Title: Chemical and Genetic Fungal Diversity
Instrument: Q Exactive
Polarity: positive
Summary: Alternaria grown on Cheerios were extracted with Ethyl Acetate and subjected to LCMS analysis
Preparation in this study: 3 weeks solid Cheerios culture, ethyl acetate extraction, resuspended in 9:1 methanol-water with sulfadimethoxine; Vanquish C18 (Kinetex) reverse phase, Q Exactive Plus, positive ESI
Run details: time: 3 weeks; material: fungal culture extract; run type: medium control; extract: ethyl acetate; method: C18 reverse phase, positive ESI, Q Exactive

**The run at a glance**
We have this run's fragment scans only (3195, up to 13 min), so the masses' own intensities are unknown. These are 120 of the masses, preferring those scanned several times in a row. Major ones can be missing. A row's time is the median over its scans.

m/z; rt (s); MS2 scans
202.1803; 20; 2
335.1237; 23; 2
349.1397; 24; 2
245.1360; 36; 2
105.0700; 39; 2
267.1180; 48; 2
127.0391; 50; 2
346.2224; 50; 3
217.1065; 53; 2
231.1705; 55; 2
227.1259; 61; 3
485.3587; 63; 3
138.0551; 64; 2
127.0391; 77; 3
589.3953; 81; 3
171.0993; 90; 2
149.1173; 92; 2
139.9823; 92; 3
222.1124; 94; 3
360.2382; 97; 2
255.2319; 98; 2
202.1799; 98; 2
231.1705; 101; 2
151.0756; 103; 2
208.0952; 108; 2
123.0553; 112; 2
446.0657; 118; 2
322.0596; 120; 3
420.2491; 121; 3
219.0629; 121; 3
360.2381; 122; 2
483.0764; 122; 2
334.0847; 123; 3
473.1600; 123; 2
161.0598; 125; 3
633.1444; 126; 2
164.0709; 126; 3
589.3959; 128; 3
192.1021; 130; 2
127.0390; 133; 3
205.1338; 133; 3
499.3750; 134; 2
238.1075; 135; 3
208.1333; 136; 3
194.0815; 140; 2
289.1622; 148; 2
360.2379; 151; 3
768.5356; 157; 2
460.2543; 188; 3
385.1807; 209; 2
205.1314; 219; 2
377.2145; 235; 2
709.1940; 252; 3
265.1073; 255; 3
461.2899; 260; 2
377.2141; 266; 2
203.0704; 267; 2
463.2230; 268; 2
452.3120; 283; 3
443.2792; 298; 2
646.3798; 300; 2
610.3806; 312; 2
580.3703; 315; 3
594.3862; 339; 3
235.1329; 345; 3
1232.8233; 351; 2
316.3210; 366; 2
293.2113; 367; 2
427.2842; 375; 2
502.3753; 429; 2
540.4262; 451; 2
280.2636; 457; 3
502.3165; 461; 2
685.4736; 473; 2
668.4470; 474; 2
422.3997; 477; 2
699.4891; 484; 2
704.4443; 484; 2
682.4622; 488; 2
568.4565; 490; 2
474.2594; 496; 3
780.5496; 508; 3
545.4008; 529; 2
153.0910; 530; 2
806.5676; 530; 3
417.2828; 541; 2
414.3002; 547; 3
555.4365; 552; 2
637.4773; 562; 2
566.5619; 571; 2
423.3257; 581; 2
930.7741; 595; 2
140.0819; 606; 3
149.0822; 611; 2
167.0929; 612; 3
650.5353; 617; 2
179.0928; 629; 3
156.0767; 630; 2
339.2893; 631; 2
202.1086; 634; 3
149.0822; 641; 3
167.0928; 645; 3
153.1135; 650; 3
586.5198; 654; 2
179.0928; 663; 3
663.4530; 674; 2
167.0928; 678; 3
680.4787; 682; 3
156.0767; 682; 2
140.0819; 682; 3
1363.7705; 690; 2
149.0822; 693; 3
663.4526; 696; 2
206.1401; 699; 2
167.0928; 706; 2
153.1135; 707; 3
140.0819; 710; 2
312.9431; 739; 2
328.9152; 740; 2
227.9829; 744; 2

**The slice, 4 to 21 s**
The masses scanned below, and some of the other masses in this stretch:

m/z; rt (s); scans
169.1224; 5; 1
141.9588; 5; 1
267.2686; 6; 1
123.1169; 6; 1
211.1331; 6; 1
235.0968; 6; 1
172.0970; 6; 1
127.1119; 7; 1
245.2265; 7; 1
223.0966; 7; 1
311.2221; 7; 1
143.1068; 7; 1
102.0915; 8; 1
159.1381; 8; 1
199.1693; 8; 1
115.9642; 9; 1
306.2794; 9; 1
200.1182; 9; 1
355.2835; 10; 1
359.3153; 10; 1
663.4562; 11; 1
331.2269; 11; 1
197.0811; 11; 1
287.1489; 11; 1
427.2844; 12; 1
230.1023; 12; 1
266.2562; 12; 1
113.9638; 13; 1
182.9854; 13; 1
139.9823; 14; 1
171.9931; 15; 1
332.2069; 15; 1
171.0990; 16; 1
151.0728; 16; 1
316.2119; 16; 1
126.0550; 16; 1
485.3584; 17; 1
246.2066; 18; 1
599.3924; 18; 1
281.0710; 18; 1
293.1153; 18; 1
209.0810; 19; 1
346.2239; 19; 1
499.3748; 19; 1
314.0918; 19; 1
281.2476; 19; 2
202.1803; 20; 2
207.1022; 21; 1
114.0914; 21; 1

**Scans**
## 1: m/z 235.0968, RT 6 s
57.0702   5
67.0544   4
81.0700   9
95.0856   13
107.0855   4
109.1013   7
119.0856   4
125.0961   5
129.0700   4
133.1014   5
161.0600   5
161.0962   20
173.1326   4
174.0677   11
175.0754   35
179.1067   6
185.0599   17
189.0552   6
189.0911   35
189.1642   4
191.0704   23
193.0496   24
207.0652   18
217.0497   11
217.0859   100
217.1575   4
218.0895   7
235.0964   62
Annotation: Ion C13H15O4+, likely [M+H]+ of C13H14O4; structure open. Confidence 0.82.
Peak assignments: 235.0964: C13H15O4+ precursor | 217.0859: C13H13O3+ (loss of H2O) | 207.0652: C11H11O4+ (loss of C2H4) | 193.0496: C10H9O4+ (loss of C3H6) | 191.0704: C11H11O3+ (loss of C2H4O) | 189.0911: C12H13O2+ (loss of CH2O2) | 189.0552: C11H9O3+ (loss of C2H6O) | 185.0599: C12H9O2+ | 179.1067: C11H15O2+ (loss of C2O2) | 175.0754: C11H11O2+ (loss of C2H4O2) | 174.0677: C11H10O2+• | 161.0962: C11H13O+ (loss of C2H2O3) | 161.0600: C10H9O2+ (loss of C3H6O2) | 133.1014: C10H13+ (loss of C3H2O4) | 119.0856: C9H11+ (loss of C4H4O4) | 95.0856: C7H11+ (loss of C6H4O4) | 81.0700: C6H9+ (loss of C7H6O4) | 67.0544: C5H7+ (loss of C8H8O4) | 57.0702: C4H9+ (loss of C9H6O4)

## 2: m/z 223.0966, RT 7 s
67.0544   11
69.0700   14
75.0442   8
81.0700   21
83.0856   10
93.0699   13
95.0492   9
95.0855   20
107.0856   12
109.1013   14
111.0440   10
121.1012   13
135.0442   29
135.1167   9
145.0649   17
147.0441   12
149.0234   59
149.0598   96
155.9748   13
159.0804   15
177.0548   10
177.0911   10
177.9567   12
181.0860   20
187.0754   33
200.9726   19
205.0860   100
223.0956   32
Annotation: The ion is C12H15O4+. Confidence 1.00.
Peak assignments: 223.0956: C12H15O4+ precursor | 205.0860: C12H13O3+ (loss of H2O) | 187.0754: C12H11O2+ (loss of 2 H2O) | 181.0860: C10H13O3+ (loss of C2H2O) | 177.0911: C11H13O2+ (loss of CH2O2) | 177.0548: C10H9O3+ (loss of C2H6O) | 159.0804: C11H11O+ (loss of CH2O2 + H2O) | 149.0598: C9H9O2+ (loss of C3H6O2) | 149.0234: C8H5O3+ (loss of C4H10O) | 147.0441: C9H7O2+ (loss of C3H8O2) | 145.0649: C10H9O+ (loss of C2H6O3) | 135.1167: C10H15+ (loss of C2O4) | 135.0442: C8H7O2+ (loss of C4H8O2) | 121.1012: C9H13+ (loss of C3H2O4) | 111.0440: C6H7O2+ (loss of C6H8O2) | 109.1013: C8H13+ (loss of C4H2O4) | 107.0856: C8H11+ (loss of C4H4O4) | 95.0855: C7H11+ (loss of C5H4O4) | 95.0492: C6H7O+ (loss of C6H8O3) | 93.0699: C7H9+ (loss of C5H6O4) | 83.0856: C6H11+ (loss of C6H4O4) | 81.0700: C6H9+ (loss of C6H6O4) | 75.0442: C3H7O2+ (loss of C9H8O2) | 69.0700: C5H9+ (loss of C7H6O4) | 67.0544: C5H7+ (loss of C7H8O4)

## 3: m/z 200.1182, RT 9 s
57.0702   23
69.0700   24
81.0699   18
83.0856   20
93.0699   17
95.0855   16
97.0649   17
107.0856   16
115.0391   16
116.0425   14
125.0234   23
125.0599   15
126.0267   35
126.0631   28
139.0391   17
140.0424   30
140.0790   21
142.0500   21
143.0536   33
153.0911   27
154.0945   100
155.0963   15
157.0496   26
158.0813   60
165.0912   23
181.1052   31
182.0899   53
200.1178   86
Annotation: Fragments with one fitting formula: 107.0856 C8H11+, 95.0855 C7H11+, 93.0699 C7H9+, 83.0856 C6H11+, 81.0699 C6H9+, 69.0700 C5H9+.

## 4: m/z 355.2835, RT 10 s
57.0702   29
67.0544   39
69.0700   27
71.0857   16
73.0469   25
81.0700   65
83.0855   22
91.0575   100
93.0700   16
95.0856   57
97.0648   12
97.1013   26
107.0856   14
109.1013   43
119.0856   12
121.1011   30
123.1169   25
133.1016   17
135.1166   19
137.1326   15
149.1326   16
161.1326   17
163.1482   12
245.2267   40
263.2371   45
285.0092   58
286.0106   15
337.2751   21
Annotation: The ion is C21H39O4+. Confidence 1.00. Likely class: Glycerolipids.
Peak assignments: 337.2751: C21H37O3+ (loss of H2O) | 263.2371: C18H31O+ (loss of C3H8O3) | 245.2267: C18H29+ | 163.1482: C12H19+ (loss of C9H20O4) | 161.1326: C12H17+ | 149.1326: C11H17+ | 137.1326: C10H17+ | 135.1166: C10H15+ | 133.1016: C10H13+ | 123.1169: C9H15+ | 121.1011: C9H13+ | 119.0856: C9H11+ | 109.1013: C8H13+ | 107.0856: C8H11+ | 97.1013: C7H13+ | 97.0648: C6H9O+ | 95.0856: C7H11+ | 93.0700: C7H9+ | 83.0855: C6H11+ | 81.0700: C6H9+ | 71.0857: C5H11+ | 69.0700: C5H9+ | 67.0544: C5H7+ | 57.0702: C4H9+

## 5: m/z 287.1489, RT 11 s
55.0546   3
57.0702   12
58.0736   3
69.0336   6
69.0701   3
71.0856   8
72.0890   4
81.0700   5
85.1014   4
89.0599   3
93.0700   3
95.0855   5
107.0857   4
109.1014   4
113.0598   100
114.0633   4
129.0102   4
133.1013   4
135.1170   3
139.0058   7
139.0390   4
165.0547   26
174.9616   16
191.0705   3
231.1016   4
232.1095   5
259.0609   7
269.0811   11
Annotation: Tentatively C=C(C)C(=O)OCCOCCOCCOC(=O)C(=C)C (C14H22O6, [M+H]+). Confidence 0.56.
Candidates for C14H22O6 [M+H]+, with the chance of each: C=C(C)C(=O)OCCOCCOCCOC(=O)C(=C)C: 0.56 | none of these: 0.44
Peak assignments: 113.0598: C6H9O2+ (loss of C8H14O4) | 109.1014: C8H13+ (loss of C6H10O6) | 107.0857: C8H11+ (loss of C6H12O6) | 95.0855: C7H11+ (loss of C7H12O6) | 85.1014: C6H13+ | 81.0700: C6H9+ | 71.0856: C5H11+ | 69.0336: C4H5O+ | 57.0702: C4H9+

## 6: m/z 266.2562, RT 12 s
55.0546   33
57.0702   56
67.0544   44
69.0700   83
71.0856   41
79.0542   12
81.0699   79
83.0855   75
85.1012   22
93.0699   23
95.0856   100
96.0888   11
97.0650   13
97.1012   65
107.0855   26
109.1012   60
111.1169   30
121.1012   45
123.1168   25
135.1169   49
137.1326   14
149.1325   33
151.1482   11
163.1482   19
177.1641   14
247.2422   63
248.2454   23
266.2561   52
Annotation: Fragments with one fitting formula: 85.1012 C6H13+, 71.0856 C5H11+, 57.0702 C4H9+, 55.0546 C4H7+.

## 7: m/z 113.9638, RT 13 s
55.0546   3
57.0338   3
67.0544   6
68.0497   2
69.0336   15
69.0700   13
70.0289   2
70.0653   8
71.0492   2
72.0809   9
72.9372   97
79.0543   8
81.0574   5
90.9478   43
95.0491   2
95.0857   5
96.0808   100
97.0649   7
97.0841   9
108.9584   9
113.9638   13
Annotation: Likely iron adduct ion: FeC2H4NO+. This scan alone may not settle the call. Confidence 0.95.

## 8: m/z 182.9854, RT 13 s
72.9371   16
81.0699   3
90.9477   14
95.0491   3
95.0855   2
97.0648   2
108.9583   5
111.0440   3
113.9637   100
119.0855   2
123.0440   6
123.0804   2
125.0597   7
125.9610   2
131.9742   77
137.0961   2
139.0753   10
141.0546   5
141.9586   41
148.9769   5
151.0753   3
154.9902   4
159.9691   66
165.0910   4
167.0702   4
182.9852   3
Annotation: Likely inorganic or metal-containing ion. Confidence 0.80.

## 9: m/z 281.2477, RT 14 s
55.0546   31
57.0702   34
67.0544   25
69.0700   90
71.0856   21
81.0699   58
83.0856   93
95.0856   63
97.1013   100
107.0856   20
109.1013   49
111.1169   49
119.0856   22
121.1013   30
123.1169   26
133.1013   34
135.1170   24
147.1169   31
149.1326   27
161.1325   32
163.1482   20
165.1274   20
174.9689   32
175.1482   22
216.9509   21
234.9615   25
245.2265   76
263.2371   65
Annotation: The ion is C18H33O2+. Confidence 1.00. Likely class: Fatty Acyls.
Peak assignments: 263.2371: C18H31O+ (loss of H2O) | 245.2265: C18H29+ (loss of 2 H2O) | 165.1274: C11H17O+ (loss of C7H16O) | 163.1482: C12H19+ (loss of C6H14O2) | 149.1326: C11H17+ (loss of C7H16O2) | 147.1169: C11H15+ | 135.1170: C10H15+ (loss of C8H18O2) | 133.1013: C10H13+ | 123.1169: C9H15+ (loss of C9H18O2) | 121.1013: C9H13+ (loss of C9H20O2) | 119.0856: C9H11+ | 111.1169: C8H15+ (loss of C10H18O2) | 109.1013: C8H13+ (loss of C10H20O2) | 107.0856: C8H11+ (loss of C10H22O2) | 97.1013: C7H13+ (loss of C11H20O2) | 95.0856: C7H11+ (loss of C11H22O2) | 83.0856: C6H11+ (loss of C12H22O2) | 81.0699: C6H9+ | 71.0856: C5H11+ | 69.0700: C5H9+ | 67.0544: C5H7+ | 57.0702: C4H9+ | 55.0546: C4H7+

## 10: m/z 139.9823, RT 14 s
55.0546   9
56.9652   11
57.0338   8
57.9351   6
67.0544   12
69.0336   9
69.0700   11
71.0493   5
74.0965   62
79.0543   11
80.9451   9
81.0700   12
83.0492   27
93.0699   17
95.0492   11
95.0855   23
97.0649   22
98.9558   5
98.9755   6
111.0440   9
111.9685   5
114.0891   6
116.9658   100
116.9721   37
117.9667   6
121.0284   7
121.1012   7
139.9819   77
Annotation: Likely inorganic or metal-containing ion. This scan alone may not settle the call. Confidence 0.78.

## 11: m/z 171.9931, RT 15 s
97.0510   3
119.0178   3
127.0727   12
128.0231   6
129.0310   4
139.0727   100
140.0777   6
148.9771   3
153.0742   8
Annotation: Likely inorganic or metal-containing ion. This scan alone may not settle the call. Confidence 0.78.

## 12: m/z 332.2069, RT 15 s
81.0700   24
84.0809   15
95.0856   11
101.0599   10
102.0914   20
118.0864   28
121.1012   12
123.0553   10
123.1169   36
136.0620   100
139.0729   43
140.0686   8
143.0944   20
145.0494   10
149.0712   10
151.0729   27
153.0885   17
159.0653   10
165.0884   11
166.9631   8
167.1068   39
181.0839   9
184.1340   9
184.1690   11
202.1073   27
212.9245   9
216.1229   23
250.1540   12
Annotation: Ion formula probably C16H30NO6+. This scan alone may not settle the call. Confidence 0.75.
Peak assignments: 216.1229: C10H18NO4+ (loss of C6H12O2) | 202.1073: C9H16NO4+ (loss of C7H14O2) | 184.1690: C11H22NO+ (loss of C5H8O5) | 184.1340: C10H18NO2+ (loss of C6H12O4) | 167.1068: C10H15O2+ (loss of C6H15NO4) | 159.0653: C7H11O4+ (loss of C9H19NO2) | 145.0494: C6H9O4+ (loss of C10H21NO2) | 123.1169: C9H15+ | 121.1012: C9H13+ | 101.0599: C5H9O2+ | 95.0856: C7H11+ | 81.0700: C6H9+

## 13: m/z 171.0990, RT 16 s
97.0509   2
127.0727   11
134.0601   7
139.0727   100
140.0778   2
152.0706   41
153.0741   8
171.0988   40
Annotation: Likely 2-N-(methoxymethyl)-1,3,5-triazine-2,4,6-triamine, COCNc1nc(N)nc(N)n1 (C5H10N6O, [M+H]+). Confidence 0.73. Likely class: Triazines.
Candidates for C5H10N6O [M+H]+, with the chance of each: 2-N-(methoxymethyl)-1,3,5-triazine-2,4,6-triamine, COCNc1nc(N)nc(N)n1: 0.73 | none of these: 0.27

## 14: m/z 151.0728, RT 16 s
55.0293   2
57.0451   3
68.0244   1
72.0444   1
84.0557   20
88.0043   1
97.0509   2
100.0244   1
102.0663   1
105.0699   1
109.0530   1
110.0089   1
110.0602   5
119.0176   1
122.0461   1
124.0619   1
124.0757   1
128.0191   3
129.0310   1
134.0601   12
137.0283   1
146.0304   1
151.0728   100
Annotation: Fragments with one fitting formula: 110.0602 C6H8NO+, 97.0509 C3H5N4+, 84.0557 C3H6N3+, 68.0244 C2H2N3+, 57.0451 C2H5N2+.

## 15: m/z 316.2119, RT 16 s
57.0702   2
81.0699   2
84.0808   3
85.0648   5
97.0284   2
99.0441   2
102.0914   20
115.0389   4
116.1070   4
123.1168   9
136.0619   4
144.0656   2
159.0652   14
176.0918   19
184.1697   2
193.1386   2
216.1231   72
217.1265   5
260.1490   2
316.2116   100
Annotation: Tentatively COC(=O)CCC(=O)OCCN1C(C)(C)CC(O)CC1(C)C (C16H29NO5, [M+H]+). Confidence 0.65.
Candidates for C16H29NO5 [M+H]+, with the chance of each: COC(=O)CCC(=O)OCCN1C(C)(C)CC(O)CC1(C)C: 0.65 | C=C(CC(=O)OC)OOCCN1C(C)(C)CC(O)CC1(C)C: 0.06 | COC(=O)CCC(=O)OCCN1C(C)(C)CCC(O)C1(C)C: 0.03 | none of these: 0.26
Peak assignments: 316.2116: C16H30NO5+ precursor | 216.1231: C10H18NO4+ (loss of C6H12O) | 176.0918: C7H14NO4+ (loss of C9H16O) | 159.0652: C7H11O4+ (loss of C9H19NO) | 123.1168: C9H15+ (loss of C7H15NO5) | 116.1070: C6H14NO+ | 115.0389: C5H7O3+ | 102.0914: C5H12NO+ | 85.0648: C5H9O+ | 84.0808: C5H10N+

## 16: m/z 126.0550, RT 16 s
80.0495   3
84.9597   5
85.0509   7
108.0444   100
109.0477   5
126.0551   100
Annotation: Ion C6H8NO2+, likely [M+H]+ of C6H7NO2; structure open. Confidence 0.96.
Peak assignments: 126.0551: C6H8NO2+ precursor | 108.0444: C6H6NO+ (loss of H2O)

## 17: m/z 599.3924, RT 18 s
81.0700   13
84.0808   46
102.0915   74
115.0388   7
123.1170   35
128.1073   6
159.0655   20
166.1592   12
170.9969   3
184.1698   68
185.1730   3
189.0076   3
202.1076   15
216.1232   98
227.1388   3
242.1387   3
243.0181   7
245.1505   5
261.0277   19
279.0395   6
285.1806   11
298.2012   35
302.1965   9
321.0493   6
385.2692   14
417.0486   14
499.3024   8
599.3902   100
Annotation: Ion formula probably C31H55N2O9+. Confidence 0.67.
Peak assignments: 599.3902: C31H55N2O9+ precursor | 499.3024: C25H43N2O8+ (loss of C6H12O) | 385.2692: C20H37N2O5+ | 302.1965: C15H28NO5+ | 298.2012: C16H28NO4+ | 285.1806: C14H25N2O4+ | 261.0277: C12H7NO6+• | 245.1505: C11H21N2O4+ | 216.1232: C10H18NO4+ | 202.1076: C9H16NO4+ | 184.1698: C11H22NO+ | 166.1592: C11H20N+ | 159.0655: C7H11O4+ | 128.1073: C7H14NO+ | 123.1170: C9H15+ | 115.0388: C5H7O3+ | 102.0915: C5H12NO+ | 84.0808: C5H10N+ | 81.0700: C6H9+

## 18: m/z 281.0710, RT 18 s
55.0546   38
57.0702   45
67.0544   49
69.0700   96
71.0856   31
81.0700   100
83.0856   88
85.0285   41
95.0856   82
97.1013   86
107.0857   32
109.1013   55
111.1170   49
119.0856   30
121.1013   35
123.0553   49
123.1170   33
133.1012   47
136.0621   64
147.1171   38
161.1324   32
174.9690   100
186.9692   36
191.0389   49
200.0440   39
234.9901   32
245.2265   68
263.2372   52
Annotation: Fragments with one fitting formula: 123.1170 C9H15+, 123.0553 C6H7N2O+, 121.1013 C9H13+, 111.1170 C8H15+, 109.1013 C8H13+, 107.0857 C8H11+, 97.1013 C7H13+, 95.0856 C7H11+, 85.0285 C4H5O2+, 81.0700 C6H9+, 71.0856 C5H11+, 69.0700 C5H9+, 67.0544 C5H7+, 57.0702 C4H9+, 55.0546 C4H7+.

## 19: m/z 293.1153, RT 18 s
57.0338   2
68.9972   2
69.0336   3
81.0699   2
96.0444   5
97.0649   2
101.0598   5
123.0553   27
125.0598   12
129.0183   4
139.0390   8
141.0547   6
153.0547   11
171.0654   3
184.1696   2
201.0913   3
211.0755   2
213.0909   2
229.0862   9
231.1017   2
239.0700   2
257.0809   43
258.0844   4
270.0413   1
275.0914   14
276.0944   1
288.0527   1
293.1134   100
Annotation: Likely calcium adduct ion: CaC10H23NO6+. Confidence 0.56.

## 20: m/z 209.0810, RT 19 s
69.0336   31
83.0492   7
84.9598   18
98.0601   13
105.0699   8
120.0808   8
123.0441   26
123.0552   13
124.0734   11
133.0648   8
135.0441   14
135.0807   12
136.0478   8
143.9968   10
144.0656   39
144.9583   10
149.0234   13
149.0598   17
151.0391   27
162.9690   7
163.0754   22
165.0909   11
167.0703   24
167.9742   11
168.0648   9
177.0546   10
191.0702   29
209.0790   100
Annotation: Mass differences fit H2O to 191.0702, C2H2O to 167.0703, CH2O2 to 163.0754, C2H4O2 to 149.0598. Fragments with one fitting formula: 135.0807 C9H11O+, 123.0441 C7H7O2+, 105.0699 C8H9+, 98.0601 C5H8NO+, 83.0492 C5H7O+, 69.0336 C4H5O+.

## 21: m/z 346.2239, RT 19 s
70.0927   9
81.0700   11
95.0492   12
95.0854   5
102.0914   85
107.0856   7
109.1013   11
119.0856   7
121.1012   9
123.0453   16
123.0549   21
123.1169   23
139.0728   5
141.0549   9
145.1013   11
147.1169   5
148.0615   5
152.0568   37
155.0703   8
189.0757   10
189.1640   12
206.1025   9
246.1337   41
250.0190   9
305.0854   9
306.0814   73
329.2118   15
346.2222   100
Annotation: Fragments with one fitting formula: 155.0703 C8H11O3+, 148.0615 C6H6N5+, 147.1169 C11H15+, 145.1013 C11H13+, 141.0549 C7H9O3+, 123.1169 C9H15+, 121.1012 C9H13+, 119.0856 C9H11+, 109.1013 C8H13+, 107.0856 C8H11+, 102.0914 C5H12NO+, 95.0854 C7H11+, 95.0492 C6H7O+, 81.0700 C6H9+.

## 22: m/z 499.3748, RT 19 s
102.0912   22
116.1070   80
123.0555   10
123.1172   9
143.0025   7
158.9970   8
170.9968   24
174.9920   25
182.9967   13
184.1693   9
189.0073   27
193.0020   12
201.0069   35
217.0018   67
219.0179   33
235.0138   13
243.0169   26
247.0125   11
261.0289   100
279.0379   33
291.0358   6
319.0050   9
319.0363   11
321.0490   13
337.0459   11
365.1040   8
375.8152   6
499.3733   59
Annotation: Ion formula probably C27H51N2O6+. This scan alone may not settle the call.

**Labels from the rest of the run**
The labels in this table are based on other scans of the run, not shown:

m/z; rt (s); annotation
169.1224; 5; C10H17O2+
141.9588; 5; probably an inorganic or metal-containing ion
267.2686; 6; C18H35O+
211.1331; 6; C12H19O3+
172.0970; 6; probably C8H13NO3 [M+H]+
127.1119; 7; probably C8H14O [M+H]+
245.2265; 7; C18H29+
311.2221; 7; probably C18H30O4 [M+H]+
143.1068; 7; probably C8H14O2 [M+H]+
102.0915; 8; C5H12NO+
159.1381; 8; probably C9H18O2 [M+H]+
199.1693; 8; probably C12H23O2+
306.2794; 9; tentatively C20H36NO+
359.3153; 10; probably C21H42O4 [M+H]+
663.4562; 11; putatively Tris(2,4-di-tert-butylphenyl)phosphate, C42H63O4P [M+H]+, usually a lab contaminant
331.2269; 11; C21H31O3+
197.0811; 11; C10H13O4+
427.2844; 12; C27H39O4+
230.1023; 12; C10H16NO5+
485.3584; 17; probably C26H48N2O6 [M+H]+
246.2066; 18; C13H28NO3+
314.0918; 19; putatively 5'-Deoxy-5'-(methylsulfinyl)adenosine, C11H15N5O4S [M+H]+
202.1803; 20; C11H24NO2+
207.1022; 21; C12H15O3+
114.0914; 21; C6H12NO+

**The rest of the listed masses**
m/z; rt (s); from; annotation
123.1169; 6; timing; probably [M+H-2H2O]+ of the molecule that gives 159.1381 (C9H18O2)
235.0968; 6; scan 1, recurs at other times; probably C13H14O4 [M+H]+ (perhaps background, or a peak's tail)
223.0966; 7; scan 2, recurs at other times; C12H15O4+ (perhaps background, or a peak's tail)
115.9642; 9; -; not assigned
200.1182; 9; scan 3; not assigned
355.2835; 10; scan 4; C21H39O4+
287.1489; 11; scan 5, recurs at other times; tentatively C=C(C)C(=O)OCCOCCOCCOC(=O)C(=C)C, C14H22O6 [M+H]+, usually a lab contaminant (perhaps background, or a peak's tail)
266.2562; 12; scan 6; not assigned
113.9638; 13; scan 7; probably an iron adduct ion
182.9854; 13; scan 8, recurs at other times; probably an inorganic or metal-containing ion (perhaps background, or a peak's tail)
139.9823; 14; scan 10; probably an inorganic or metal-containing ion
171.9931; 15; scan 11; probably an inorganic or metal-containing ion
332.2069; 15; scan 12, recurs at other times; tentatively C16H30NO6+ (perhaps background, or a peak's tail)
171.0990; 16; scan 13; likely 2-N-(methoxymethyl)-1,3,5-triazine-2,4,6-triamine, C5H10N6O [M+H]+
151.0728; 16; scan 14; not assigned
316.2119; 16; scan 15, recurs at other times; tentatively COC(=O)CCC(=O)OCCN1C(C)(C)CC(O)CC1(C)C, C16H29NO5 [M+H]+, usually a lab contaminant (perhaps background, or a peak's tail)
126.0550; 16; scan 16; probably C6H7NO2 [M+H]+
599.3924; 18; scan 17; tentatively C31H55N2O9+
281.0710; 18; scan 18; not assigned
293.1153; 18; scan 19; probably a calcium adduct ion
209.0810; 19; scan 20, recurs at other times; not assigned (perhaps background, or a peak's tail)
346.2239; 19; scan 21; not assigned
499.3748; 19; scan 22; tentatively C27H51N2O6+
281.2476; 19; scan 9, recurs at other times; C18H33O2+ (perhaps background, or a peak's tail)

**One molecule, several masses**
- At 8 s, 2 masses probably come from one molecule, C9H18O2: 159.1381 [M+H]+ and 123.1169 [M+H-2H2O]+.